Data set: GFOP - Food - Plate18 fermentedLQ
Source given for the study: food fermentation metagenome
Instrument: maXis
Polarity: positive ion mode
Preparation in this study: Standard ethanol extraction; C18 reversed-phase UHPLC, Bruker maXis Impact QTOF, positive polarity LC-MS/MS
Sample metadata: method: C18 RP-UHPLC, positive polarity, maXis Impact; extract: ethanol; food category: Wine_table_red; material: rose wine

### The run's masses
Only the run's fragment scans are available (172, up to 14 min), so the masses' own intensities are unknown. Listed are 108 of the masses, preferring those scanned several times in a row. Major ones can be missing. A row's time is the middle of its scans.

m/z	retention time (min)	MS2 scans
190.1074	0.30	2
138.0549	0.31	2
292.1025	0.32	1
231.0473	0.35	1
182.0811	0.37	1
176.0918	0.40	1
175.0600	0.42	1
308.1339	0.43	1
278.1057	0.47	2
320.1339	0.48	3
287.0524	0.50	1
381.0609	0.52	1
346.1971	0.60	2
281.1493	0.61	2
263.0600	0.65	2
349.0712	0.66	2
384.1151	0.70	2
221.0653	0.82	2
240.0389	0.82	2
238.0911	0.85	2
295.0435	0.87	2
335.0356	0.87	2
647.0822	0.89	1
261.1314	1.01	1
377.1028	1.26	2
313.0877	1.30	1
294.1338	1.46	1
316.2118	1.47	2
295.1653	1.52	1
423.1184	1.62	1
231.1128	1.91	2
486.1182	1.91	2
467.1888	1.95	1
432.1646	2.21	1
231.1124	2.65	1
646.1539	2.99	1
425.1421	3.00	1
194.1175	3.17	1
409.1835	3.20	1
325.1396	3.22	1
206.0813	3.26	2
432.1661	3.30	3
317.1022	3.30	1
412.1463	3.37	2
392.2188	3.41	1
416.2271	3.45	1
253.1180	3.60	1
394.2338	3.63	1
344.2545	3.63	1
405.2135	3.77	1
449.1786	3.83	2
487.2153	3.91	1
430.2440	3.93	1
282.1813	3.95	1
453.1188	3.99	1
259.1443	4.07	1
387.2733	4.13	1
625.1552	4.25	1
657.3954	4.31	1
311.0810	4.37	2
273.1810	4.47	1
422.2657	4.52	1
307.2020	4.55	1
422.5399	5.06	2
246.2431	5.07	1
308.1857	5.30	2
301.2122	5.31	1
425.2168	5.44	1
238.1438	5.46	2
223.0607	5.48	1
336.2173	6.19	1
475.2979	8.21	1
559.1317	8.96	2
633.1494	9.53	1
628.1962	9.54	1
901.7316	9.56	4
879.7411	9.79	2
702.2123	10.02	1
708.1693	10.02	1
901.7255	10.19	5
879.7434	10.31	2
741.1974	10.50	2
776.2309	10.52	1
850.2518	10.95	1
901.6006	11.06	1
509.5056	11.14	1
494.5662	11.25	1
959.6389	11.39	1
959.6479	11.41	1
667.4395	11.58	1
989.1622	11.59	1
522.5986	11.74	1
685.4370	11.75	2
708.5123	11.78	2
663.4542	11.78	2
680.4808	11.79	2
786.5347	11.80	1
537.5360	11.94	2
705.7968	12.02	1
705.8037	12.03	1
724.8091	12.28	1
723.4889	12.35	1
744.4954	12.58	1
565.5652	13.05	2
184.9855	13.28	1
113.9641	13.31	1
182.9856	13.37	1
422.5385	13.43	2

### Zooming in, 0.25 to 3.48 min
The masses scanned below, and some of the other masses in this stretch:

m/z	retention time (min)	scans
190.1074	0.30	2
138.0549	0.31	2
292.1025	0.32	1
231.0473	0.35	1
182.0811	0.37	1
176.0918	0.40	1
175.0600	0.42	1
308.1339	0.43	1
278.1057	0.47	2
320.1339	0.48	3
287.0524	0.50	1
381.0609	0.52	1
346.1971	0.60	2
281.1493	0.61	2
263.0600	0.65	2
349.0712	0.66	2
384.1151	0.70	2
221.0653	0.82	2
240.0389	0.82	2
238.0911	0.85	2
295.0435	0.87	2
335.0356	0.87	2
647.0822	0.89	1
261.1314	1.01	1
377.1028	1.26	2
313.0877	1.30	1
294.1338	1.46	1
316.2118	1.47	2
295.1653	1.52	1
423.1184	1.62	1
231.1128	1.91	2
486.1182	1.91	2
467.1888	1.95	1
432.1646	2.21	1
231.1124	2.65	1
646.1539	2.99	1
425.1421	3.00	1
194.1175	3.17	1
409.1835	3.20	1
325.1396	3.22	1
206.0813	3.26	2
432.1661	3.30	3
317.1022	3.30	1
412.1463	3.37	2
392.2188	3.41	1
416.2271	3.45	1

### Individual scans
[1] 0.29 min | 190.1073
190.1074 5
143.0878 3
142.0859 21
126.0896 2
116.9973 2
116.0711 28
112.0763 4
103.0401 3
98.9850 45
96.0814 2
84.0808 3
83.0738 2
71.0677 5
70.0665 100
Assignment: Peaks explained: 142.0859 C7H12NO2+, 116.0711 C5H10NO2+, 112.0763 C6H10NO+. Tentative composition C8H16NO4+.

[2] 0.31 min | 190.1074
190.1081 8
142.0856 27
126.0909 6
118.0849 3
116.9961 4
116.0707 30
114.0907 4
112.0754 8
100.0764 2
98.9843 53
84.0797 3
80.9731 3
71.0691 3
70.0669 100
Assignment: Assigned ions: 142.0856 C7H12NO2+, 116.0707 C5H10NO2+, 112.0754 C6H10NO+. Tentative composition C8H16NO4+. Much of the strong signal is not assigned to this ion.

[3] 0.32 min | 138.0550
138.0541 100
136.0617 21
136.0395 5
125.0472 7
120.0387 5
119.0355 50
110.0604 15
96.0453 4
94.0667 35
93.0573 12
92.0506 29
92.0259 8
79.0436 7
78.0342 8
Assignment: Losses from the precursor: CO to 110.0604, CH2O2 to 92.0506, C2H4O2 to 78.0342. Tentative composition C7H8NO2+. The call may need more than this one scan.

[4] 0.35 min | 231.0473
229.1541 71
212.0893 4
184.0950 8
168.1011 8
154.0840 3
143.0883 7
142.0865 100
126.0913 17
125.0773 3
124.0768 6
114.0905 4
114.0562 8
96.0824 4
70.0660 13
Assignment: No confident formula. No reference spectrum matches.

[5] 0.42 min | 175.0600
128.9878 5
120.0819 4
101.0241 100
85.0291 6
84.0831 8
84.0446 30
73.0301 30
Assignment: Small ions: 101.0241 C4H5O3+, 85.0291 C4H5O2+, 84.0446 C4H6NO+. No confident formula. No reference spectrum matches.

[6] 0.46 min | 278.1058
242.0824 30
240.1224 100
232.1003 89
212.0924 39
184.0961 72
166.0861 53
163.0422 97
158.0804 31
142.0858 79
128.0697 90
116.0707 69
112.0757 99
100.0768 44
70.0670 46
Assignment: Losses from the precursor: CH2O2 to 232.1003. Small ions: 116.0707 C5H10NO2+, 112.0757 C6H10NO+. No confident formula. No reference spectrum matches.

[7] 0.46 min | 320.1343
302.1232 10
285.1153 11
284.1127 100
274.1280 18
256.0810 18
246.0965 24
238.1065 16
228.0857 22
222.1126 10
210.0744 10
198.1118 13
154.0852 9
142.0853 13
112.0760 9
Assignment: Losses from the precursor: 2 H2O to 284.1127. Assigned product ions: 302.1232 C13H20NO7+, 284.1127 C13H18NO6+, 222.1126 C12H16NO3+. C13H22NO8+; most likely C13H21NO8 as [M+H]+. No structure assigned.

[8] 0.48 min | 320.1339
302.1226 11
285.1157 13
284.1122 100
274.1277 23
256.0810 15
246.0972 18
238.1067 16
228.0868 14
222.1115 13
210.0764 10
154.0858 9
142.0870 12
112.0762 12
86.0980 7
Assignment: Losses from the precursor: 2 H2O to 284.1122. Fragment formulas: 246.0972 C10H16NO6+, 228.0868 C10H14NO5+. C13H22NO8+; most likely C13H21NO8 as [M+H]+. No structure assigned.

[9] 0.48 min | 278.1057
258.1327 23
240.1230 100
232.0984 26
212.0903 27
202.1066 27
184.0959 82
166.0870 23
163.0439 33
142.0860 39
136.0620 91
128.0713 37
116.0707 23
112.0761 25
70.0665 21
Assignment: Small ions: 142.0860 C7H12NO2+, 136.0620 C5H6N5+, 128.0713 C6H10NO2+, 116.0707 C5H10NO2+, 112.0761 C6H10NO+. No confident formula. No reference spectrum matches.

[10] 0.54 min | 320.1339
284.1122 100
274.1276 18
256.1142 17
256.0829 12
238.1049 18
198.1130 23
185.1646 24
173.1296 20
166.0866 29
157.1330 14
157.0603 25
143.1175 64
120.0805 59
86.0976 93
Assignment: Losses from the precursor: 2 H2O to 284.1122. Fragments: 198.1130 C10H16NO3+, 166.0866 C9H12NO2+, 120.0805 C8H10N+, 86.0976 C5H12N+. Tentative composition C13H22NO8+.

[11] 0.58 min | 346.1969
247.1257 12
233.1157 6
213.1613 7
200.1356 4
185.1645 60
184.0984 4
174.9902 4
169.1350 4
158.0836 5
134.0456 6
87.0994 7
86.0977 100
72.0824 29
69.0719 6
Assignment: Tentative composition C15H28N3O6+. The call may need more than this one scan.

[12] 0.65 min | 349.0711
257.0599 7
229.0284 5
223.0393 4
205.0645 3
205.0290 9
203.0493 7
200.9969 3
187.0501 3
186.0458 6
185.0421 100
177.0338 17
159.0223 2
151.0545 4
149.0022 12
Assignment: No confident formula. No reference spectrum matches.

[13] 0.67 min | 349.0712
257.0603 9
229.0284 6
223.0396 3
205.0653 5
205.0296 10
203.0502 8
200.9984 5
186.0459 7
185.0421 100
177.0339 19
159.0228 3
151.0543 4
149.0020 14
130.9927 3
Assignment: No confident formula. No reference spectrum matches.

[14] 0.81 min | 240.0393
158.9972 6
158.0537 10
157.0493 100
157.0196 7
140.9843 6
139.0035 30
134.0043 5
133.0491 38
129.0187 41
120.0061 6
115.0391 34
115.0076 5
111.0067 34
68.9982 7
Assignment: Small ions: 129.0187 C5H5O4+. No confident formula. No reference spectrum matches.

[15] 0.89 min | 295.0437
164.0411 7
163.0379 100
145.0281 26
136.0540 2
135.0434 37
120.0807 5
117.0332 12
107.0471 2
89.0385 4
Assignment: Small ions: 117.0332 C8H5O+. Ranked ion formulas (unconfirmed): C7H12N4O7P+, score 0.40. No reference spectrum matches.

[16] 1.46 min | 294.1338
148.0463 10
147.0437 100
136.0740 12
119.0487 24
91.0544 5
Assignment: Assigned ions: 147.0437 C9H7O2+, 119.0487 C8H7O+. Ion formula C15H20NO5+; adduct and structure open.

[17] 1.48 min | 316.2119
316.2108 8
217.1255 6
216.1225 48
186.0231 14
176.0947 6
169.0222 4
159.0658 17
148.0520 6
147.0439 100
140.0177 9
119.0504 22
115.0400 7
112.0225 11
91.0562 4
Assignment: Tentative composition C16H30NO5+. The call may need more than this one scan.

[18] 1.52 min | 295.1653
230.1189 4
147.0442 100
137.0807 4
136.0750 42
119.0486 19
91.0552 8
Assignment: Peaks explained: 147.0442 C9H7O2+, 136.0750 C8H10NO+. C15H23N2O4+; most likely C15H22N2O4 as [M+H]+. No structure assigned. Class: Carboxylic acids and derivatives.

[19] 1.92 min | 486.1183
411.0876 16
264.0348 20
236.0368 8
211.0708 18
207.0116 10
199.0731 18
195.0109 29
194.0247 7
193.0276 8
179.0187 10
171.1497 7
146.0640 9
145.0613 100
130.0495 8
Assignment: Fragments: 411.0876 C17H19N2O8S+, 264.0348 C8H10NO9+, 211.0708 C9H11N2O4+, 207.0116 C10H7O3S+, 195.0109 C9H7O3S+, 145.0613 C5H9N2O3+. C19H24N3O10S+; most likely C19H23N3O10S as [M+H]+. No structure assigned. Class: Carboxylic acids and derivatives.

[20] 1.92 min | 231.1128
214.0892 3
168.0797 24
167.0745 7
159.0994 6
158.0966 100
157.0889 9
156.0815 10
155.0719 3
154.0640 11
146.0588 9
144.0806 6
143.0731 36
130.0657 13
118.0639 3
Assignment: The precursor loses C2H5NO2 (glycine) to 156.0815. Characteristic ions: 130.0657 indolylmethyl (quinolinium). Neutral formula C13H14N2O2 ([M+H]+); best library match Tetrahydroharman-3-carboxylic acid, SMILES CC1NC(C(=O)O)Cc2c1[nH]c1ccccc21.

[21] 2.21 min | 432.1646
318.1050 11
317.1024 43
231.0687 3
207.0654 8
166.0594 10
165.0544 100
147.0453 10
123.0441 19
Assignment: Assigned ions: 317.1024 C17H17O6+, 165.0544 C9H9O3+, 123.0441 C7H7O2+. Tentative composition C22H26NO8+.

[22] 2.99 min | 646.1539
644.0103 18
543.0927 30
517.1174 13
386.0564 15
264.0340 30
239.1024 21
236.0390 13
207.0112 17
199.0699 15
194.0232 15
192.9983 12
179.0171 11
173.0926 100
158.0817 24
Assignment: Small ions: 173.0926 C7H13N2O3+, 158.0817 C7H12NO3+. No confident formula. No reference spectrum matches.

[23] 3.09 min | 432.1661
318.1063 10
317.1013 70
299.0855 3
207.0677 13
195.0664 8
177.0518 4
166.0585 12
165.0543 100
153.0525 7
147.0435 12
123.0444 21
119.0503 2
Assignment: Assigned product ions: 165.0543 C9H9O3+, 123.0444 C7H7O2+. Tentative composition C22H26NO8+.

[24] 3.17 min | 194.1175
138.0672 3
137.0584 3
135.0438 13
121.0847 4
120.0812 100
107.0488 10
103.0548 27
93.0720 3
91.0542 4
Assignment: Losses from the precursor: C3H9N to 135.0438, C3H9NO2 to 103.0548. Assigned ions: 135.0438 C8H7O2+, 120.0812 C8H10N+, 103.0548 C8H7+. [M+H]+ of C11H15NO2; best candidate, uncertain: Ethyl L-phenylalanate, CCOC(=O)C(N)Cc1ccccc1. Class: Carboxylic acids and derivatives.
Chance of each structure for C11H15NO2 [M+H]+: Ethyl L-phenylalanate, CCOC(=O)C(N)Cc1ccccc1: 63%; none of these: 37%

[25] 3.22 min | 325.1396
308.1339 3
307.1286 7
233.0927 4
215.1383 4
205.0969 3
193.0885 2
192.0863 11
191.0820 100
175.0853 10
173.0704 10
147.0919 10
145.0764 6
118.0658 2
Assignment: Fragment formulas: 191.0820 C10H11N2O2+, 173.0704 C10H9N2O+, 147.0919 C9H11N2+. [M+H]+ of C15H20N2O6, probably Quinoxalinedione + 2Methyl +, Cc1cc2[nH]c(=O)c(=O)n(CC(O)C(O)C(O)CO)c2cc1C.
Chance of each structure for C15H20N2O6 [M+H]+: Quinoxalinedione + 2Methyl +, Cc1cc2[nH]c(=O)c(=O)n(CC(O)C(O)C(O)CO)c2cc1C: 78%; Cc1cc2[nH]c(=O)c(=O)[nH]c2c(CC(O)C(O)C(O)CO)c1C: 5%; none of these: 17%

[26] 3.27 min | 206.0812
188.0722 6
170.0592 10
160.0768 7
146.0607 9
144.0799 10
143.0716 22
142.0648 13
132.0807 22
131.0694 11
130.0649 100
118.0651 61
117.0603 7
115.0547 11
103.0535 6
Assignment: Diagnostic: 130.0649 indolylmethyl (quinolinium). Indolelactic acid, C11H11NO3, [M+H]+, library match (level 2). SMILES O=C(O)C(O)Cc1c[nH]c2ccccc12. (Organoheterocyclic compounds / Indoles and derivatives)

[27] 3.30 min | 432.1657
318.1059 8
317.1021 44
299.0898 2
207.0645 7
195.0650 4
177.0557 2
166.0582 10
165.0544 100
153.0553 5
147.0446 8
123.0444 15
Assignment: Assigned ions: 317.1021 C17H17O6+, 165.0544 C9H9O3+, 147.0446 C9H7O2+, 123.0444 C7H7O2+. Tentative composition C22H26NO8+.

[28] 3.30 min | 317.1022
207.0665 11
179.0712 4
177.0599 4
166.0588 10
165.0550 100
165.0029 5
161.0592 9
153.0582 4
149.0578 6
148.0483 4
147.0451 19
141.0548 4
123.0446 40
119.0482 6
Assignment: Peaks explained: 207.0665 C11H11O4+, 179.0712 C10H11O3+, 165.0550 C9H9O3+, 161.0592 C10H9O2+, 147.0451 C9H7O2+, 123.0446 C7H7O2+. C17H17O6+; most likely C17H16O6 as [M+H]+. No structure assigned.

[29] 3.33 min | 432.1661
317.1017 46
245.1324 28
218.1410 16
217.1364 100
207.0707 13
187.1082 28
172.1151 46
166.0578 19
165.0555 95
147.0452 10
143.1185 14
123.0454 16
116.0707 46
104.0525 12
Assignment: Tentative composition C22H26NO8+. This scan alone may not settle the call. Much of the strong signal is not assigned to this ion.

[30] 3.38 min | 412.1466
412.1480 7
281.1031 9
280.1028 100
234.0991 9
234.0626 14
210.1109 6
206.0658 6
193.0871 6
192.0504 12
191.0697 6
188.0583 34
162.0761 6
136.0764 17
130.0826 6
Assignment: Assigned ions: 280.1028 C10H18NO8+, 136.0764 C8H10NO+. C16H22N5O8+; most likely C16H21N5O8 as [M+H]+. No structure assigned. Class: Purine nucleosides.
Chance of each structure for C16H21N5O8 [M+H]+: CCOC(=O)CC(Nc1ncnc2c1ncn2C1OC(CO)C(O)C1O)C(=O)O (in silico): 17%; CCOC(=O)C(CC(=O)O)Nc1ncnc2c1ncn2C1OC(CO)C(O)C1O (in silico): 5%; none of these: 78%

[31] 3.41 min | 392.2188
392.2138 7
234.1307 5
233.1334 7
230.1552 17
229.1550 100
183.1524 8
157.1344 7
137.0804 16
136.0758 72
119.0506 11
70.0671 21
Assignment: Fragment formulas: 233.1334 C18H17+, 230.1552 C15H20NO+, 229.1550 C11H21N2O3+, 157.1344 C8H17N2O+, 136.0758 C8H10NO+. [M+H]+ of C20H29N3O5; a weak lead is Tyr-Pro-Ile, CCC(C)C(NC(=O)C1CCCN1C(=O)C(N)Cc1ccc(O)cc1)C(=O)O or something close to it.
Chance of each structure for C20H29N3O5 [M+H]+: Tyr-Pro-Ile, CCC(C)C(NC(=O)C1CCCN1C(=O)C(N)Cc1ccc(O)cc1)C(=O)O: 11%; none of these: 89%

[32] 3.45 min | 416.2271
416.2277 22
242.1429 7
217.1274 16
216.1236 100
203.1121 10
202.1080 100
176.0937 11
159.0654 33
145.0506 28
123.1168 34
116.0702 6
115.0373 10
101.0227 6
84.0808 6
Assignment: C20H34NO8+; most likely C20H33NO8 as [M+H]+. No structure assigned.
Chance of each structure for C20H33NO8 [M+H]+: COC(=O)CCC(=O)OCCN1C(C)(C)CC(OC(=O)CCC(=O)O)CC1(C)C (in silico): 17%; none of these: 83%

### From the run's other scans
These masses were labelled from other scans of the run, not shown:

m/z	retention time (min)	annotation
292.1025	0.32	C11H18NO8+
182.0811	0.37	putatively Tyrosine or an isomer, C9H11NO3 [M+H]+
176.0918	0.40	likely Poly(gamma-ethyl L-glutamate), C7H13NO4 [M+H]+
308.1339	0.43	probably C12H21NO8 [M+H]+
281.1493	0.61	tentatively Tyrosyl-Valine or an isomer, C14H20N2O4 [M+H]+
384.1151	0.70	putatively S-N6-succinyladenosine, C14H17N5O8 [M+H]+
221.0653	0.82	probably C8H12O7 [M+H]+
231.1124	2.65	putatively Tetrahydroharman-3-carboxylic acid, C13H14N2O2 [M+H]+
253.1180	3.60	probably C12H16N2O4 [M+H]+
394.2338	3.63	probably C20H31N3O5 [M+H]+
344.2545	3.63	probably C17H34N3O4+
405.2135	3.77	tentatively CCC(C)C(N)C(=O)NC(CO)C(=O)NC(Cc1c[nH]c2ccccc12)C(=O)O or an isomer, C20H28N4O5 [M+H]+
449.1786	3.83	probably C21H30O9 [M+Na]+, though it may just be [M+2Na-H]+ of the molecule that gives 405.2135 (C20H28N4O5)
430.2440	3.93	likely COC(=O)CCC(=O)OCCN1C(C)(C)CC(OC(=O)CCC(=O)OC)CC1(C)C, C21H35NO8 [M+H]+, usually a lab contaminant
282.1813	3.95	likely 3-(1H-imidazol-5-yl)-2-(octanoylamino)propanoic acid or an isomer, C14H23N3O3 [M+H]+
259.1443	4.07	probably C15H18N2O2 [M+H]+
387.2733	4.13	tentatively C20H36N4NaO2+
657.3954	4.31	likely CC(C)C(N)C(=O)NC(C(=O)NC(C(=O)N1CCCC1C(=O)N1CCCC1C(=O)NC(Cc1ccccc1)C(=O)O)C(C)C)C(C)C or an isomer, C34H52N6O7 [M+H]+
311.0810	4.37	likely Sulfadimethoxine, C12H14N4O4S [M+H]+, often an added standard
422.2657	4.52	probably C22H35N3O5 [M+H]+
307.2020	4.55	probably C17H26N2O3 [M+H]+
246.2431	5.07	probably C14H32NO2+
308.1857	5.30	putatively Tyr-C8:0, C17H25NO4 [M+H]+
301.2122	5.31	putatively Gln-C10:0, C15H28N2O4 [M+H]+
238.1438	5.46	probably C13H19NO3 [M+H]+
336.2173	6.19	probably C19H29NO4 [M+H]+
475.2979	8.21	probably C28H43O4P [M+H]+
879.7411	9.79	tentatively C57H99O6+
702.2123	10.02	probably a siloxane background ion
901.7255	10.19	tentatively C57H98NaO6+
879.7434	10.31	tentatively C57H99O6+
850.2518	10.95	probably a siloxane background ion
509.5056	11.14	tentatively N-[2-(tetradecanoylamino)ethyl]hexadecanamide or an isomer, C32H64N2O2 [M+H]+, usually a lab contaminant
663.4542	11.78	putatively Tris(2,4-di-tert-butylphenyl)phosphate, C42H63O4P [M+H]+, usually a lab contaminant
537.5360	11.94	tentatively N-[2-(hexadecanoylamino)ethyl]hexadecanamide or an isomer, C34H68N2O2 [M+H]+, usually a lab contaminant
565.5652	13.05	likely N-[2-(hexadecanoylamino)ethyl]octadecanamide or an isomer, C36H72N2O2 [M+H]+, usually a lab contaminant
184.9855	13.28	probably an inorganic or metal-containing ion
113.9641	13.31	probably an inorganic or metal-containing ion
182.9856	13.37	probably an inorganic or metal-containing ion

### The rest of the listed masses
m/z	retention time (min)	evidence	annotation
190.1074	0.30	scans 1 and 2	tentatively C8H16NO4+
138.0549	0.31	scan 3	tentatively C7H8NO2+
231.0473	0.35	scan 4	unlabelled
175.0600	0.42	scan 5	unlabelled
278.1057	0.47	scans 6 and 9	unlabelled
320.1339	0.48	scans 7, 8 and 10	probably C13H21NO8 [M+H]+
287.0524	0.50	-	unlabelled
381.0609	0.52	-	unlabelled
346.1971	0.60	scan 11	tentatively C15H28N3O6+
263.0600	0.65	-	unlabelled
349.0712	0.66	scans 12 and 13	unlabelled
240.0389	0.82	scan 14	unlabelled
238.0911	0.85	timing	probably [M+NH4]+ of the molecule that gives 221.0653 (C8H12O7)
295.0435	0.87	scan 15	unlabelled
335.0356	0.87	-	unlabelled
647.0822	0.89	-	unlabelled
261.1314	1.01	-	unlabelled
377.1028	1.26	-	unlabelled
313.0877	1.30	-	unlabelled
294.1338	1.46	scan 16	C15H20NO5+
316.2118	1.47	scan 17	tentatively C16H30NO5+
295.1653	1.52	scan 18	probably C15H22N2O4 [M+H]+
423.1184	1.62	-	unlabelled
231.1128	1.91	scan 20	putatively Tetrahydroharman-3-carboxylic acid, C13H14N2O2 [M+H]+
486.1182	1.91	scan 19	probably C19H23N3O10S [M+H]+
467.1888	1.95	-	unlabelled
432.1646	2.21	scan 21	tentatively C22H26NO8+
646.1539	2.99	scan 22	unlabelled
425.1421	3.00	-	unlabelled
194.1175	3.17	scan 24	tentatively Ethyl L-phenylalanate, C11H15NO2 [M+H]+
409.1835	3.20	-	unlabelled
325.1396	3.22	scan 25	likely Quinoxalinedione + 2Methyl +, C15H20N2O6 [M+H]+
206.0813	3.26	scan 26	putatively Indolelactic acid, C11H11NO3 [M+H]+
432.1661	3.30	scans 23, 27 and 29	tentatively C22H26NO8+
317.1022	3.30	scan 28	probably C17H16O6 [M+H]+
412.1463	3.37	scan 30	probably C16H21N5O8 [M+H]+
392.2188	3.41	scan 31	tentatively Tyr-Pro-Ile or an isomer, C20H29N3O5 [M+H]+
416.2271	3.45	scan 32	probably C20H33NO8 [M+H]+
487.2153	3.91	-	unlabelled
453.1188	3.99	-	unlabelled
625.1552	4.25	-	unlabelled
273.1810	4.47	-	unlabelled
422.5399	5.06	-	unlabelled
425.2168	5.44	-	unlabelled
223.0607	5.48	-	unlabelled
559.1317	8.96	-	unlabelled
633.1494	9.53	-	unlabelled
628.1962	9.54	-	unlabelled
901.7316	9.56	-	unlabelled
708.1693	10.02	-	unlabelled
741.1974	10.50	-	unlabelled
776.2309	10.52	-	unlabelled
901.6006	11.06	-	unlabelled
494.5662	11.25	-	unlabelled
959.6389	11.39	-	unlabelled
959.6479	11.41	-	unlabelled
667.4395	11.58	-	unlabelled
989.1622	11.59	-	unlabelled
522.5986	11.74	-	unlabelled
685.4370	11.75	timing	probably [M+Na]+ of the molecule that gives 663.4542 (putatively Tris(2,4-di-tert-butylphenyl)phosphate), usually a lab contaminant
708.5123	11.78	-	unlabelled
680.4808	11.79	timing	probably [M+NH4]+ of the molecule that gives 663.4542 (putatively Tris(2,4-di-tert-butylphenyl)phosphate), usually a lab contaminant
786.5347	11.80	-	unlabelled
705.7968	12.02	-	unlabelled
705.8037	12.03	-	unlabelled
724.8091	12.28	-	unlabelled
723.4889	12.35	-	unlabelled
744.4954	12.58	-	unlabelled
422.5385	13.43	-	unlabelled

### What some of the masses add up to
- At 0.82 min, 2 masses probably come from one molecule, C8H12O7: 221.0653 [M+H]+ and 238.0911 [M+NH4]+.
- At 11.78 min, 3 masses probably come from one molecule, putatively Tris(2,4-di-tert-butylphenyl)phosphate (C42H63O4P), usually a lab contaminant: 663.4542 [M+H]+, 685.4370 [M+Na]+ and 680.4808 [M+NH4]+.